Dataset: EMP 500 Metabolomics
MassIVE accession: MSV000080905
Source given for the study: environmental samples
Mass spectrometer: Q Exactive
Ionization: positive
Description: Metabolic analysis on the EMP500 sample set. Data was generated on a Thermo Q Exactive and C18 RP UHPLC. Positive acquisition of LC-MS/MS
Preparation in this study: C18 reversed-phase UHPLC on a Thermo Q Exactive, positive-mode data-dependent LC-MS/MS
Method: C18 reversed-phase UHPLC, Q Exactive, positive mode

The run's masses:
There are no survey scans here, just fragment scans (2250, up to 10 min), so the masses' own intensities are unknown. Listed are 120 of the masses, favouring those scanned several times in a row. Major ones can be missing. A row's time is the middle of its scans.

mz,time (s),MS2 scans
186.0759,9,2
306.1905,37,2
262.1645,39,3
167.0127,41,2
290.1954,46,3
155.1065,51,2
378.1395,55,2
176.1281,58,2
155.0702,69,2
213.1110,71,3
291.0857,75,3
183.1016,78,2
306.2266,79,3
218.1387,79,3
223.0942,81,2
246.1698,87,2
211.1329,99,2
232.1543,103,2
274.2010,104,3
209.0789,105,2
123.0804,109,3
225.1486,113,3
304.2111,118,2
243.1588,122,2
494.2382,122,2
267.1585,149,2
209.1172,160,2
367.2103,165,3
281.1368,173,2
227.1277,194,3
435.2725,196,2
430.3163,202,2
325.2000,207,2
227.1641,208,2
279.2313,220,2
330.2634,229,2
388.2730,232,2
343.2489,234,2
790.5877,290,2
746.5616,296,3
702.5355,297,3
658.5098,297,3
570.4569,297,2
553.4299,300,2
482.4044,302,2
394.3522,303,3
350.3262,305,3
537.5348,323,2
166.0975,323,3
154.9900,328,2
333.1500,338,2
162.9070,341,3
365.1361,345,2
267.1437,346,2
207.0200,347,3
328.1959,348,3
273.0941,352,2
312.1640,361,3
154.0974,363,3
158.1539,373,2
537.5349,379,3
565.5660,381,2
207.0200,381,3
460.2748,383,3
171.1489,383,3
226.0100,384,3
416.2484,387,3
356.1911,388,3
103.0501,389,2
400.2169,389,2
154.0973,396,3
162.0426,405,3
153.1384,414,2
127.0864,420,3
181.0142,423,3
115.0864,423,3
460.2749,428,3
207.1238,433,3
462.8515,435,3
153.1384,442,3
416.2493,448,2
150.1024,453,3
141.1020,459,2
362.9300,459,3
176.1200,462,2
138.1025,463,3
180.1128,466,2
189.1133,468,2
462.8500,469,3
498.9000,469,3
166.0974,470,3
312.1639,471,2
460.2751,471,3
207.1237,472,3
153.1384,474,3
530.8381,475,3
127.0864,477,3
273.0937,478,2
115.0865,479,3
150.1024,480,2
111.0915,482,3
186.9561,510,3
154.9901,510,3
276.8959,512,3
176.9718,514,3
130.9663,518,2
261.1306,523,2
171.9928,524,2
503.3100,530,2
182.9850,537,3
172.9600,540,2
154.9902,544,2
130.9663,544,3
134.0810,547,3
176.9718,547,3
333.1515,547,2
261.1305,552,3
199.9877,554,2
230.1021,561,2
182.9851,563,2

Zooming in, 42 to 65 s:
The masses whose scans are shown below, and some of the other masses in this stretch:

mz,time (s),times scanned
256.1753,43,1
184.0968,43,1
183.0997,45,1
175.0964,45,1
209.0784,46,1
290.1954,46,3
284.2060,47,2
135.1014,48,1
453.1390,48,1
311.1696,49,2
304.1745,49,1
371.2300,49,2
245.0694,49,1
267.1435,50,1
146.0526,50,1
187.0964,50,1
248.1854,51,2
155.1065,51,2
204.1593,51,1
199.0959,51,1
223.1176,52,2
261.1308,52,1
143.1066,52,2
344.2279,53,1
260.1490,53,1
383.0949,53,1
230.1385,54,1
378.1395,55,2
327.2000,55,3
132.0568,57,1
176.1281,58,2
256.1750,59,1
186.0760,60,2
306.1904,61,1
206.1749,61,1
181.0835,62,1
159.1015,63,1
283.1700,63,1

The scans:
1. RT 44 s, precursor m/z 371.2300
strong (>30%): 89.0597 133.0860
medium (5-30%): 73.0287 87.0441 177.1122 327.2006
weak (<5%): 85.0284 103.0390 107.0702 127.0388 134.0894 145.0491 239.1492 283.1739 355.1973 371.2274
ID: [M+H]+ of C16H34O9; probably Octaethylene glycol, OCCOCCOCCOCCOCCOCCOCCOCCO or a near isomer. Estimated probability 0.77.
Peak formulas, by exact mass:
  m/z 371.2274 C16H35O9+ (precursor)
  m/z 327.2006 C14H31O8+ loss of C2H4O
  m/z 177.1122 C8H17O4+ loss of C8H18O5
  m/z 133.0860 C6H13O3+
  m/z 89.0597 C4H9O2+
  m/z 87.0441 C4H7O2+
  m/z 73.0287 C3H5O2+
Chance of each structure for C16H34O9 [M+H]+:
  Octaethylene glycol, OCCOCCOCCOCCOCCOCCOCCOCCO, p=0.46
  not listed, p=0.54

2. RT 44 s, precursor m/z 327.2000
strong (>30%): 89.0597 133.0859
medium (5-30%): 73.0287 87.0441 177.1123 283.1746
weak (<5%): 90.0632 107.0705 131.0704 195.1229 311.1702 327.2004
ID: [M+H]+ of C14H30O8, probably heptaethylene glycol, OCCOCCOCCOCCOCCOCCOCCO. Estimated probability 0.74. Likely class: Organooxygen compounds.
Peak formulas, by exact mass:
  m/z 327.2004 C14H31O8+ (precursor)
  m/z 283.1746 C12H27O7+ loss of C2H4O
  m/z 177.1123 C8H17O4+ loss of C6H14O4
  m/z 133.0859 C6H13O3+ loss of C8H18O5
  m/z 89.0597 C4H9O2+
  m/z 87.0441 C4H7O2+
  m/z 73.0287 C3H5O2+
Chance of each structure for C14H30O8 [M+H]+:
  heptaethylene glycol, OCCOCCOCCOCCOCCOCCOCCO, p=0.74
  not listed, p=0.26

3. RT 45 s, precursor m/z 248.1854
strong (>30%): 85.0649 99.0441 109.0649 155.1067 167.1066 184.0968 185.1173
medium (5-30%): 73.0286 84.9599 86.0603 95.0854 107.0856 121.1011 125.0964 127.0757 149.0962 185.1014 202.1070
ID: Tentative composition C12H26NO4+. Estimated probability 0.81.
Peak formulas, by exact mass:
  m/z 185.1173 C10H17O3+
  m/z 167.1066 C10H15O2+
  m/z 155.1067 C9H15O2+
  m/z 149.0962 C10H13O+
  m/z 127.0757 C7H11O2+
  m/z 125.0964 C8H13O+
  m/z 121.1011 C9H13+
  m/z 109.0649 C7H9O+
  m/z 107.0856 C8H11+
  m/z 99.0441 C5H7O2+
  m/z 95.0854 C7H11+
  m/z 85.0649 C5H9O+ loss of C7H17NO3
  m/z 73.0286 C3H5O2+ loss of C9H21NO2

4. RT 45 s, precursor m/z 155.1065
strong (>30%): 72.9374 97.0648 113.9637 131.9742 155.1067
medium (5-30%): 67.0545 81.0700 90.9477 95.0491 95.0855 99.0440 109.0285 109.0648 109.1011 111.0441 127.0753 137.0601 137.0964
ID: Likely formula C9H14O2 ([M+H]+, ion C9H15O2+). Much of the strong signal is not assigned to this ion.

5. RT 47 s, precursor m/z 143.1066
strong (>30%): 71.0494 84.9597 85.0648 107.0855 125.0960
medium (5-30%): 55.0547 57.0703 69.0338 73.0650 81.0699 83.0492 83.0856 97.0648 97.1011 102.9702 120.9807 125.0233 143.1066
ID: Likely formula C8H14O2 ([M+H]+, ion C8H15O2+). Estimated probability 0.88.
Peak formulas, by exact mass:
  m/z 143.1066 C8H15O2+ (precursor)
  m/z 125.0960 C8H13O+ loss of H2O
  m/z 107.0855 C8H11+ loss of 2 H2O
  m/z 97.1011 C7H13+ loss of CH2O2
  m/z 97.0648 C6H9O+ loss of C2H6O
  m/z 85.0648 C5H9O+ loss of C3H6O
  m/z 83.0856 C6H11+ loss of C2H4O2
  m/z 83.0492 C5H7O+ loss of C3H8O
  m/z 81.0699 C6H9+ loss of C2H6O2
  m/z 73.0650 C4H9O+ loss of C4H6O
  m/z 71.0494 C4H7O+ loss of C4H8O
  m/z 69.0338 C4H5O+ loss of C4H10O
  m/z 57.0703 C4H9+ loss of C4H6O2
  m/z 55.0547 C4H7+ loss of C4H8O2

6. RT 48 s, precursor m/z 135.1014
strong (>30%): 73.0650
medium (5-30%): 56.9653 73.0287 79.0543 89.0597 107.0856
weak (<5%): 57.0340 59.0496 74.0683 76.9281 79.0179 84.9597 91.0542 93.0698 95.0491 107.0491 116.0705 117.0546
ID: [M+H]+ of C6H14O3, probably 2-(2-Ethoxyethoxy)ethanol, CCOCCOCCO. Estimated probability 0.73. Likely class: Organooxygen compounds. This scan alone may not settle the call.
Peak formulas, by exact mass:
  m/z 89.0597 C4H9O2+ loss of C2H6O
  m/z 73.0650 C4H9O+ loss of C2H6O2
  m/z 73.0287 C3H5O2+
Chance of each structure for C6H14O3 [M+H]+:
  2-(2-Ethoxyethoxy)ethanol, CCOCCOCCO, p=0.73
  not listed, p=0.27

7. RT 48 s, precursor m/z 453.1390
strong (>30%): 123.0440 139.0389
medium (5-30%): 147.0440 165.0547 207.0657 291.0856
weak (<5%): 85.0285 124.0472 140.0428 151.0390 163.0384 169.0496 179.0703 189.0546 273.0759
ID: Tentatively Catechin 7-O-glucopyranoside, OCC1OC(Oc2cc(O)c3c(c2)OC(c2ccc(O)c(O)c2)C(O)C3)C(O)C(O)C1O or a related isomer (C21H24O11, [M+H]+). Estimated probability 0.50. Likely class: Flavonoids.
Peak formulas, by exact mass:
  m/z 291.0856 C15H15O6+ loss of C6H10O5
  m/z 207.0657 C11H11O4+
  m/z 165.0547 C9H9O3+
  m/z 151.0390 C8H7O3+
  m/z 147.0440 C9H7O2+
  m/z 139.0389 C7H7O3+
  m/z 123.0440 C7H7O2+

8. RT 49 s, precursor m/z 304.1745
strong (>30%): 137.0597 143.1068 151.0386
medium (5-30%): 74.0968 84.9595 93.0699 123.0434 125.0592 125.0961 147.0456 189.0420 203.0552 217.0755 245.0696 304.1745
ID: Tentative composition C14H26NO6+. This scan alone may not settle the call. Estimated probability 0.78.
Peak formulas, by exact mass:
  m/z 304.1745 C14H26NO6+ (precursor)
  m/z 203.0552 C8H11O6+ loss of C6H15N
  m/z 151.0386 C8H7O3+
  m/z 143.1068 C8H15O2+ loss of C6H11NO4
  m/z 137.0597 C8H9O2+
  m/z 125.0961 C8H13O+ loss of C6H13NO5
  m/z 125.0592 C7H9O2+ loss of C7H17NO4
  m/z 123.0434 C7H7O2+
  m/z 93.0699 C7H9+
  m/z 74.0968 C4H12N+
Chance of each structure for C14H25NO6 [M+H]+:
  CC(C)CC1CC(=O)N(CC2(O)OCC(O)C(O)C2O)C1, p=0.15
  not listed, p=0.85

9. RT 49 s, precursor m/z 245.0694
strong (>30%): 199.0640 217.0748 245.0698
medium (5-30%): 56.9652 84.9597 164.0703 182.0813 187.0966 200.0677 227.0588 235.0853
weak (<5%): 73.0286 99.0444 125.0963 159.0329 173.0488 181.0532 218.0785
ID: Likely metal adduct ion. Estimated probability 0.85.

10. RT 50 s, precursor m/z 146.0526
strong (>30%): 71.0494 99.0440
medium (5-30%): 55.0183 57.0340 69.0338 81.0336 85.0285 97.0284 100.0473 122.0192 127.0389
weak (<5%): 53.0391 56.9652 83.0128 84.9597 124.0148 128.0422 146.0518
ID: Composition C6H9O4+; not identified further. What was isolated is the M+1 isotope of that ion. Estimated probability 0.98.

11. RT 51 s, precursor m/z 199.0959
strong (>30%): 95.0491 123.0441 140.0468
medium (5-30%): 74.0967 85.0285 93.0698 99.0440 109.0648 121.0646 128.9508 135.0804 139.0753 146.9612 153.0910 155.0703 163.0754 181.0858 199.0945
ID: Composition C10H15O4+; not identified further. This scan alone may not settle the call. Estimated probability 0.94.
Peak formulas, by exact mass:
  m/z 199.0945 C10H15O4+ (precursor)
  m/z 181.0858 C10H13O3+ loss of H2O
  m/z 163.0754 C10H11O2+ loss of 2 H2O
  m/z 155.0703 C8H11O3+ loss of C2H4O
  m/z 153.0910 C9H13O2+ loss of CH2O2
  m/z 140.0468 C7H8O3+•
  m/z 139.0753 C8H11O2+ loss of C2H4O2
  m/z 135.0804 C9H11O+ loss of CH2O2 + H2O
  m/z 123.0441 C7H7O2+ loss of C3H8O2
  m/z 121.0646 C8H9O+ loss of C2H6O3
  m/z 109.0648 C7H9O+ loss of C3H6O3
  m/z 99.0440 C5H7O2+ loss of C5H8O2
  m/z 95.0491 C6H7O+ loss of C4H8O3
  m/z 93.0698 C7H9+ loss of C3H6O4
  m/z 85.0285 C4H5O2+ loss of C6H10O2

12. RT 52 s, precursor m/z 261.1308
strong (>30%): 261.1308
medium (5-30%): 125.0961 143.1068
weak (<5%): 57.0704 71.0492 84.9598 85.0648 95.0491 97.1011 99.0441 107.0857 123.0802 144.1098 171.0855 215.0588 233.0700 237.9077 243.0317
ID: [M+Na]+ of C10H22O6, probably pentaethylene glycol, OCCOCCOCCOCCOCCO. Estimated probability 0.82. Likely class: Organooxygen compounds. This ion alone may not settle the call.
Peak formulas, by exact mass:
  m/z 261.1308 C10H22NaO6+ (precursor)
  m/z 143.1068 C8H15O2+
  m/z 125.0961 C8H13O+
  m/z 123.0802 C8H11O+
  m/z 107.0857 C8H11+
  m/z 99.0441 C5H7O2+
  m/z 97.1011 C7H13+
  m/z 95.0491 C6H7O+
  m/z 85.0648 C5H9O+
  m/z 71.0492 C4H7O+
  m/z 57.0704 C4H9+

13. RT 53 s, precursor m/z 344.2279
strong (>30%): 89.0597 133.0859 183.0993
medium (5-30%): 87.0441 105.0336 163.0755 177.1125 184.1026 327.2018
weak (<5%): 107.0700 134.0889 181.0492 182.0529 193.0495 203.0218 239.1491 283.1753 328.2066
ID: [M+NH4]+ of C14H30O8: heptaethylene glycol, OCCOCCOCCOCCOCCOCCOCCO. Estimated probability 0.93. Likely class: Organooxygen compounds.
Peak formulas, by exact mass:
  m/z 327.2018 C14H31O8+ loss of NH3
  m/z 177.1125 C8H17O4+
  m/z 163.0755 C10H11O2+
  m/z 133.0859 C6H13O3+
  m/z 105.0336 C7H5O+
  m/z 89.0597 C4H9O2+
  m/z 87.0441 C4H7O2+
Chance of each structure for C14H30O8 [M+NH4]+:
  heptaethylene glycol, OCCOCCOCCOCCOCCOCCOCCO, p=0.93
  not listed, p=0.07

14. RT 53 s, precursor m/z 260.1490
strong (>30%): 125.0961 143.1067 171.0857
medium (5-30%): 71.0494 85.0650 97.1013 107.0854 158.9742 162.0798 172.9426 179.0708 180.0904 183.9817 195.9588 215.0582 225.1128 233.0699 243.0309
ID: Tentative composition C12H22NO5+. This scan alone may not settle the call. Estimated probability 0.80.
Peak formulas, by exact mass:
  m/z 225.1128 C12H17O4+ loss of H2O + NH3
  m/z 179.0708 C10H11O3+
  m/z 143.1067 C8H15O2+ loss of C4H7NO3
  m/z 125.0961 C8H13O+ loss of C4H9NO4
  m/z 107.0854 C8H11+ loss of C4H11NO5
  m/z 97.1013 C7H13+ loss of C5H9NO5
  m/z 85.0650 C5H9O+ loss of C7H13NO4
  m/z 71.0494 C4H7O+ loss of C8H15NO4

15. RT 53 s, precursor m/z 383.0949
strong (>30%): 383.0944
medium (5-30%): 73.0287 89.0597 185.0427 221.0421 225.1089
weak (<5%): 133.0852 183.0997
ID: Likely formula C15H20O10 ([M+Na]+, ion C15H20NaO10+). Estimated probability 0.99.
Peak formulas, by exact mass:
  m/z 383.0944 C15H20NaO10+ (precursor)
  m/z 221.0421 C9H10NaO5+ loss of C6H10O5
  m/z 185.0427 C6H10NaO5+ loss of C9H10O5
  m/z 183.0997 C8H16NaO3+ loss of C7H4O7
  m/z 133.0852 C6H13O3+
  m/z 89.0597 C4H9O2+
  m/z 73.0287 C3H5O2+
Chance of each structure for C15H20O10 [M+Na]+:
  Benzoic acid + 1O, 2MeO, O-Hex, COc1cc(C(=O)OC2OC(CO)C(O)C(O)C2O)cc(OC)c1O, p=0.04
  Glucosyringic acid, COc1cc(C(=O)O)cc(OC)c1OC1OC(CO)C(O)C(O)C1O, p=0.04
  COc1cc(C(=O)OC2OC(CO)C(O)C(O)C2O)cc(O)c1OC, p=0.03
  not listed, p=0.89

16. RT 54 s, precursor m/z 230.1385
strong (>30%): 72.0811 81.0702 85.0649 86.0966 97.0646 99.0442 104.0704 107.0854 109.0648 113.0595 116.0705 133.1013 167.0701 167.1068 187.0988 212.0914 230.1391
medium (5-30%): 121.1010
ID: Tentative composition C11H20NO4+. Estimated probability 0.78.
Peak formulas, by exact mass:
  m/z 230.1391 C11H20NO4+ (precursor)
  m/z 167.1068 C10H15O2+ loss of CH5NO2
  m/z 167.0701 C9H11O3+
  m/z 133.1013 C10H13+
  m/z 121.1010 C9H13+ loss of C2H7NO4
  m/z 113.0595 C6H9O2+ loss of C5H11NO2
  m/z 109.0648 C7H9O+ loss of C4H11NO3
  m/z 107.0854 C8H11+ loss of C3H9NO4
  m/z 99.0442 C5H7O2+ loss of C6H13NO2
  m/z 97.0646 C6H9O+ loss of C5H11NO3
  m/z 85.0649 C5H9O+ loss of C6H11NO3
  m/z 81.0702 C6H9+ loss of C5H11NO4

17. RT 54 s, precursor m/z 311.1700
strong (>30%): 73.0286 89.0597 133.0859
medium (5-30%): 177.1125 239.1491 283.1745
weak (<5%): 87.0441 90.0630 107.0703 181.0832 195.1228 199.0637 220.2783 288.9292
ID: Likely formula C13H26O8 ([M+H]+, ion C13H27O8+). Estimated probability 0.98. Likely class: Carboxylic acids and derivatives.
Peak formulas, by exact mass:
  m/z 283.1745 C12H27O7+ loss of CO
  m/z 239.1491 C10H23O6+ loss of C3H4O2
  m/z 177.1125 C8H17O4+ loss of C5H10O4
  m/z 133.0859 C6H13O3+ loss of C7H14O5
  m/z 89.0597 C4H9O2+
  m/z 87.0441 C4H7O2+
  m/z 73.0286 C3H5O2+
Chance of each structure for C13H26O8 [M+H]+:
  O=COCCOCCOCCOCCOCCOCCO, p=0.58
  O=C(O)CCOCCOCCOCCOCCOCCO, p=0.03
  not listed, p=0.39

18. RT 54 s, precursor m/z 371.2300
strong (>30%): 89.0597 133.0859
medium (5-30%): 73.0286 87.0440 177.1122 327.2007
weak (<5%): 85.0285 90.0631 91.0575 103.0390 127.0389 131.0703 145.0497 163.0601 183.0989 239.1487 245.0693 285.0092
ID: [M+H]+ of C16H34O9; probably Octaethylene glycol, OCCOCCOCCOCCOCCOCCOCCOCCO or a near isomer. Estimated probability 0.77.
Peak formulas, by exact mass:
  m/z 327.2007 C14H31O8+ loss of C2H4O
  m/z 177.1122 C8H17O4+ loss of C8H18O5
  m/z 133.0859 C6H13O3+
  m/z 89.0597 C4H9O2+
  m/z 87.0440 C4H7O2+
  m/z 73.0286 C3H5O2+
Chance of each structure for C16H34O9 [M+H]+:
  Octaethylene glycol, OCCOCCOCCOCCOCCOCCOCCOCCO, p=0.46
  not listed, p=0.54

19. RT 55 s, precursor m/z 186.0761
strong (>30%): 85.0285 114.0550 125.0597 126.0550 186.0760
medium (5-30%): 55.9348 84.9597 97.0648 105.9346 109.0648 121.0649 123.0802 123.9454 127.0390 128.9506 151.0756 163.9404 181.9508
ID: Tentative composition C8H12NO4+. Estimated probability 0.81.
Peak formulas, by exact mass:
  m/z 186.0760 C8H12NO4+ (precursor)
  m/z 127.0390 C6H7O3+ loss of C2H5NO
  m/z 126.0550 C6H8NO2+ loss of C2H4O2
  m/z 125.0597 C7H9O2+ loss of CH3NO2
  m/z 114.0550 C5H8NO2+ loss of C3H4O2
  m/z 109.0648 C7H9O+ loss of CH3NO3
  m/z 97.0648 C6H9O+ loss of C2H3NO3
  m/z 85.0285 C4H5O2+ loss of C4H7NO2

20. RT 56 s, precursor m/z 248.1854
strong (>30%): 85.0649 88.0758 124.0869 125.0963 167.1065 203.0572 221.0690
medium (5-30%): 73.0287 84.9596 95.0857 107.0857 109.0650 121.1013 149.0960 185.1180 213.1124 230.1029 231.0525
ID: Composition C12H26NO4+; not identified further. Estimated probability 0.93.
Peak formulas, by exact mass:
  m/z 185.1180 C10H17O3+
  m/z 167.1065 C10H15O2+
  m/z 149.0960 C10H13O+
  m/z 125.0963 C8H13O+
  m/z 121.1013 C9H13+
  m/z 109.0650 C7H9O+
  m/z 107.0857 C8H11+
  m/z 95.0857 C7H11+
  m/z 85.0649 C5H9O+ loss of C7H17NO3
  m/z 73.0287 C3H5O2+ loss of C9H21NO2

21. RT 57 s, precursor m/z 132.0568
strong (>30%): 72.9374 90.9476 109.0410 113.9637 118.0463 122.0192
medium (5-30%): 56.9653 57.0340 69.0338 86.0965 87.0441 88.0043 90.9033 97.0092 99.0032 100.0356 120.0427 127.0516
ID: Fragments with one fitting formula: 69.0338 C4H5O+, 57.0340 C3H5O+. No formula scored well. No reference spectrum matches.

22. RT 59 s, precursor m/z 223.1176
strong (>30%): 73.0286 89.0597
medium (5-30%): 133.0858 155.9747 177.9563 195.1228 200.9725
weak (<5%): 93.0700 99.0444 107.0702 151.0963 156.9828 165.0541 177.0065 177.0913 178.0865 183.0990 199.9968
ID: Tentatively 2-[2-[2-(2-hydroxyethoxy)ethoxy]ethoxy]ethyl formate, O=COCCOCCOCCOCCO or a related isomer (C9H18O6, [M+H]+). Estimated probability 0.52. Likely class: Carboxylic acids and derivatives.
Peak formulas, by exact mass:
  m/z 195.1228 C8H19O5+ loss of CO
  m/z 133.0858 C6H13O3+ loss of C3H6O3
  m/z 89.0597 C4H9O2+ loss of C5H10O4
  m/z 73.0286 C3H5O2+ loss of C6H14O4
Chance of each structure for C9H18O6 [M+H]+:
  2-[2-[2-(2-hydroxyethoxy)ethoxy]ethoxy]ethyl formate, O=COCCOCCOCCOCCO, p=0.44
  not listed, p=0.56

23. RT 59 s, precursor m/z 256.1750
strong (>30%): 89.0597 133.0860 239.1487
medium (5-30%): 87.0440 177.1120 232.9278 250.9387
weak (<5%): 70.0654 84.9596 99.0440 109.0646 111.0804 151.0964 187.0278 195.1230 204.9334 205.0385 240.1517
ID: [M+NH4]+ of C10H22O6, probably pentaethylene glycol, OCCOCCOCCOCCOCCO. Estimated probability 0.89. Likely class: Organooxygen compounds.
Peak formulas, by exact mass:
  m/z 239.1487 C10H23O6+ loss of NH3
  m/z 177.1120 C8H17O4+
  m/z 151.0964 C6H15O4+ loss of C4H11NO2
  m/z 133.0860 C6H13O3+
  m/z 89.0597 C4H9O2+
  m/z 87.0440 C4H7O2+
Chance of each structure for C10H22O6 [M+NH4]+:
  pentaethylene glycol, OCCOCCOCCOCCOCCO, p=0.89
  not listed, p=0.11

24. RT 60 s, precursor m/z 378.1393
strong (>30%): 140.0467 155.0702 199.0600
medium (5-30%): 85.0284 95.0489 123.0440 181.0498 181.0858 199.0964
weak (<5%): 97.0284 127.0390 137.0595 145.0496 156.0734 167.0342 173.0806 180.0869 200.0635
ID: Elutes with scan 15, and together they fit one molecule, C15H20O10, as [M+Na]+ there and [M+NH4]+ here. [M+NH4]+ of C15H20O10: Glucosyringic acid, COc1cc(C(=O)O)cc(OC)c1OC1OC(CO)C(O)C(O)C1O, or an isomer much like it. Estimated probability 0.94. Likely class: Tannins.
Peak formulas, by exact mass:
  m/z 199.0964 C10H15O4+ loss of C5H9NO6
  m/z 199.0600 C9H11O5+ loss of C6H13NO5
  m/z 181.0858 C10H13O3+ loss of C5H11NO7
  m/z 181.0498 C9H9O4+ loss of C6H15NO6
  m/z 155.0702 C8H11O3+
  m/z 145.0496 C6H9O4+
  m/z 140.0467 C7H8O3+•
  m/z 123.0440 C7H7O2+
  m/z 97.0284 C5H5O2+
  m/z 95.0489 C6H7O+
  m/z 85.0284 C4H5O2+
Chance of each structure for C15H20O10 [M+NH4]+:
  Glucosyringic acid, COc1cc(C(=O)O)cc(OC)c1OC1OC(CO)C(O)C(O)C1O, p=0.40
  Benzoic acid + 1O, 2MeO, O-Hex, COc1cc(C(=O)OC2OC(CO)C(O)C(O)C2O)cc(OC)c1O, p=0.12
  not listed, p=0.48

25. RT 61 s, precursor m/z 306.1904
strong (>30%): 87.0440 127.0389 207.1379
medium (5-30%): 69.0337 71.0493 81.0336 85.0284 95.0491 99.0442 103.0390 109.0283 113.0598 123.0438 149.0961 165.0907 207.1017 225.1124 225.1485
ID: Likely formula C14H24O6 ([M+NH4]+, ion C14H28NO6+). Estimated probability 0.84.
Peak formulas, by exact mass:
  m/z 225.1485 C13H21O3+
  m/z 225.1124 C12H17O4+
  m/z 207.1379 C13H19O2+
  m/z 207.1017 C12H15O3+
  m/z 165.0907 C10H13O2+
  m/z 149.0961 C10H13O+
  m/z 127.0389 C6H7O3+
  m/z 123.0438 C7H7O2+
  m/z 113.0598 C6H9O2+ loss of C8H19NO4
  m/z 109.0283 C6H5O2+
  m/z 103.0390 C4H7O3+
  m/z 99.0442 C5H7O2+
  m/z 95.0491 C6H7O+
  m/z 87.0440 C4H7O2+
  m/z 85.0284 C4H5O2+
  m/z 81.0336 C5H5O+
  m/z 71.0493 C4H7O+
  m/z 69.0337 C4H5O+

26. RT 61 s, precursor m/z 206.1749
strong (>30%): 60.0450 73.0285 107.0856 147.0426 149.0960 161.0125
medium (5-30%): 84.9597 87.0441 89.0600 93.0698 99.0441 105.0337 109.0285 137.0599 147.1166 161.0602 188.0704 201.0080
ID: Tentative composition C10H24NO3+.

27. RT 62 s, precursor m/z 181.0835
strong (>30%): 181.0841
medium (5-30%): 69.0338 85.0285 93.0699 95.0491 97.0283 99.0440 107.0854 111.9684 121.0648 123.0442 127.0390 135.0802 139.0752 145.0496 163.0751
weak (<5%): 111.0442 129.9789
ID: Fragments with one fitting formula: 123.0442 C7H7O2+, 111.0442 C6H7O2+, 99.0440 C5H7O2+, 85.0285 C4H5O2+, 69.0338 C4H5O+. Candidate ion formulas, none certain: C8H14NaO3+ 0.18. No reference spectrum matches.

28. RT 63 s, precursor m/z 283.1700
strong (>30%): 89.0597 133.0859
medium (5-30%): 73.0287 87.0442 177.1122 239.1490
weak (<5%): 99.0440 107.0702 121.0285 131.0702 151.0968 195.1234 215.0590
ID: Fragments with one fitting formula: 133.0859 C6H13O3+, 89.0597 C4H9O2+, 87.0442 C4H7O2+, 73.0287 C3H5O2+. Often a marker: 133.0859 (polyethylene glycol unit), 89.0597 (polyethylene glycol unit); isomers are possible. No formula scored well. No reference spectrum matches.

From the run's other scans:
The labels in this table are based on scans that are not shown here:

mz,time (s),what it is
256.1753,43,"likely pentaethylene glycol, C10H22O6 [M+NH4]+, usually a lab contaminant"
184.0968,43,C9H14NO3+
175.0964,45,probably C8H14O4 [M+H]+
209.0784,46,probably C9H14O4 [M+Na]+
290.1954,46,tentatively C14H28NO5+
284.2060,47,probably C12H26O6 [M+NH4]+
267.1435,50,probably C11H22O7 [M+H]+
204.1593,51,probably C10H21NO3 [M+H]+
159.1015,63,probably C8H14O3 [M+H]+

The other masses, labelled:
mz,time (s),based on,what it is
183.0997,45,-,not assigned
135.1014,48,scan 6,"likely 2-(2-Ethoxyethoxy)ethanol, C6H14O3 [M+H]+, usually a lab contaminant"
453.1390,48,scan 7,"tentatively Catechin 7-O-glucopyranoside or an isomer, C21H24O11 [M+H]+"
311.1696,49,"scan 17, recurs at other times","probably C13H26O8 [M+H]+ (perhaps background, or a peak's tail)"
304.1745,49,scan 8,tentatively C14H26NO6+
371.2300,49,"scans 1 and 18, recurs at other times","likely Octaethylene glycol or an isomer, C16H34O9 [M+H]+, usually a lab contaminant (perhaps background, or a peak's tail)"
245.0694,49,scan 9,probably a metal adduct ion
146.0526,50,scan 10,perhaps an isotope peak of C6H9O4+
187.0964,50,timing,probably [M+H]+ of the molecule that gives 209.0784 (C9H14O4)
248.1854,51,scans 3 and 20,tentatively C12H26NO4+
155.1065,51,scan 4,probably C9H14O2 [M+H]+ (the spectrum may be mixed)
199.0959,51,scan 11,probably C10H15O4+
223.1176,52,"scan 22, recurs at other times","tentatively 2-[2-[2-(2-hydroxyethoxy)ethoxy]ethoxy]ethyl formate or an isomer, C9H18O6 [M+H]+, usually a lab contaminant (perhaps background, or a peak's tail)"
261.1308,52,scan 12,"likely pentaethylene glycol, C10H22O6 [M+Na]+, usually a lab contaminant"
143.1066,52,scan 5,probably C8H14O2 [M+H]+
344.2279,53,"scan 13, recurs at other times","heptaethylene glycol, C14H30O8 [M+NH4]+, usually a lab contaminant (perhaps background, or a peak's tail)"
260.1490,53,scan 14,tentatively C12H22NO5+
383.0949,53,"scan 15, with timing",probably [M+Na]+ of the molecule that gives 378.1395 (Glucosyringic acid or an isomer)
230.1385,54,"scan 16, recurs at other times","tentatively C11H20NO4+ (perhaps background, or a peak's tail)"
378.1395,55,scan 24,"Glucosyringic acid or an isomer, C15H20O10 [M+NH4]+"
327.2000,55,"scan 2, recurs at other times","likely heptaethylene glycol, C14H30O8 [M+H]+, usually a lab contaminant (perhaps background, or a peak's tail)"
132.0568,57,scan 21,not assigned
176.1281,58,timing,probably [M+NH4]+ of the molecule that gives 159.1015 (C8H14O3)
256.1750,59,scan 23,"likely pentaethylene glycol, C10H22O6 [M+NH4]+, usually a lab contaminant"
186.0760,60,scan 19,tentatively C8H12NO4+
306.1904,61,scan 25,probably C14H24O6 [M+NH4]+
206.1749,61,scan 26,tentatively C10H24NO3+
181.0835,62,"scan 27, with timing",probably [M+Na]+ of the molecule that gives 159.1015 (C8H14O3)
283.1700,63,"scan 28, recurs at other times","not assigned (perhaps background, or a peak's tail)"

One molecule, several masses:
- At 46 s, 2 masses probably come from one molecule, C9H14O4: 209.0784 [M+Na]+ and 187.0964 [M+H]+.
- At 55 s, 2 masses probably come from one molecule, Glucosyringic acid or an isomer (C15H20O10): 378.1395 [M+NH4]+ and 383.0949 [M+Na]+.
- At 63 s, 3 masses probably come from one molecule, C8H14O3: 159.1015 [M+H]+, 181.0835 [M+Na]+ and 176.1281 [M+NH4]+.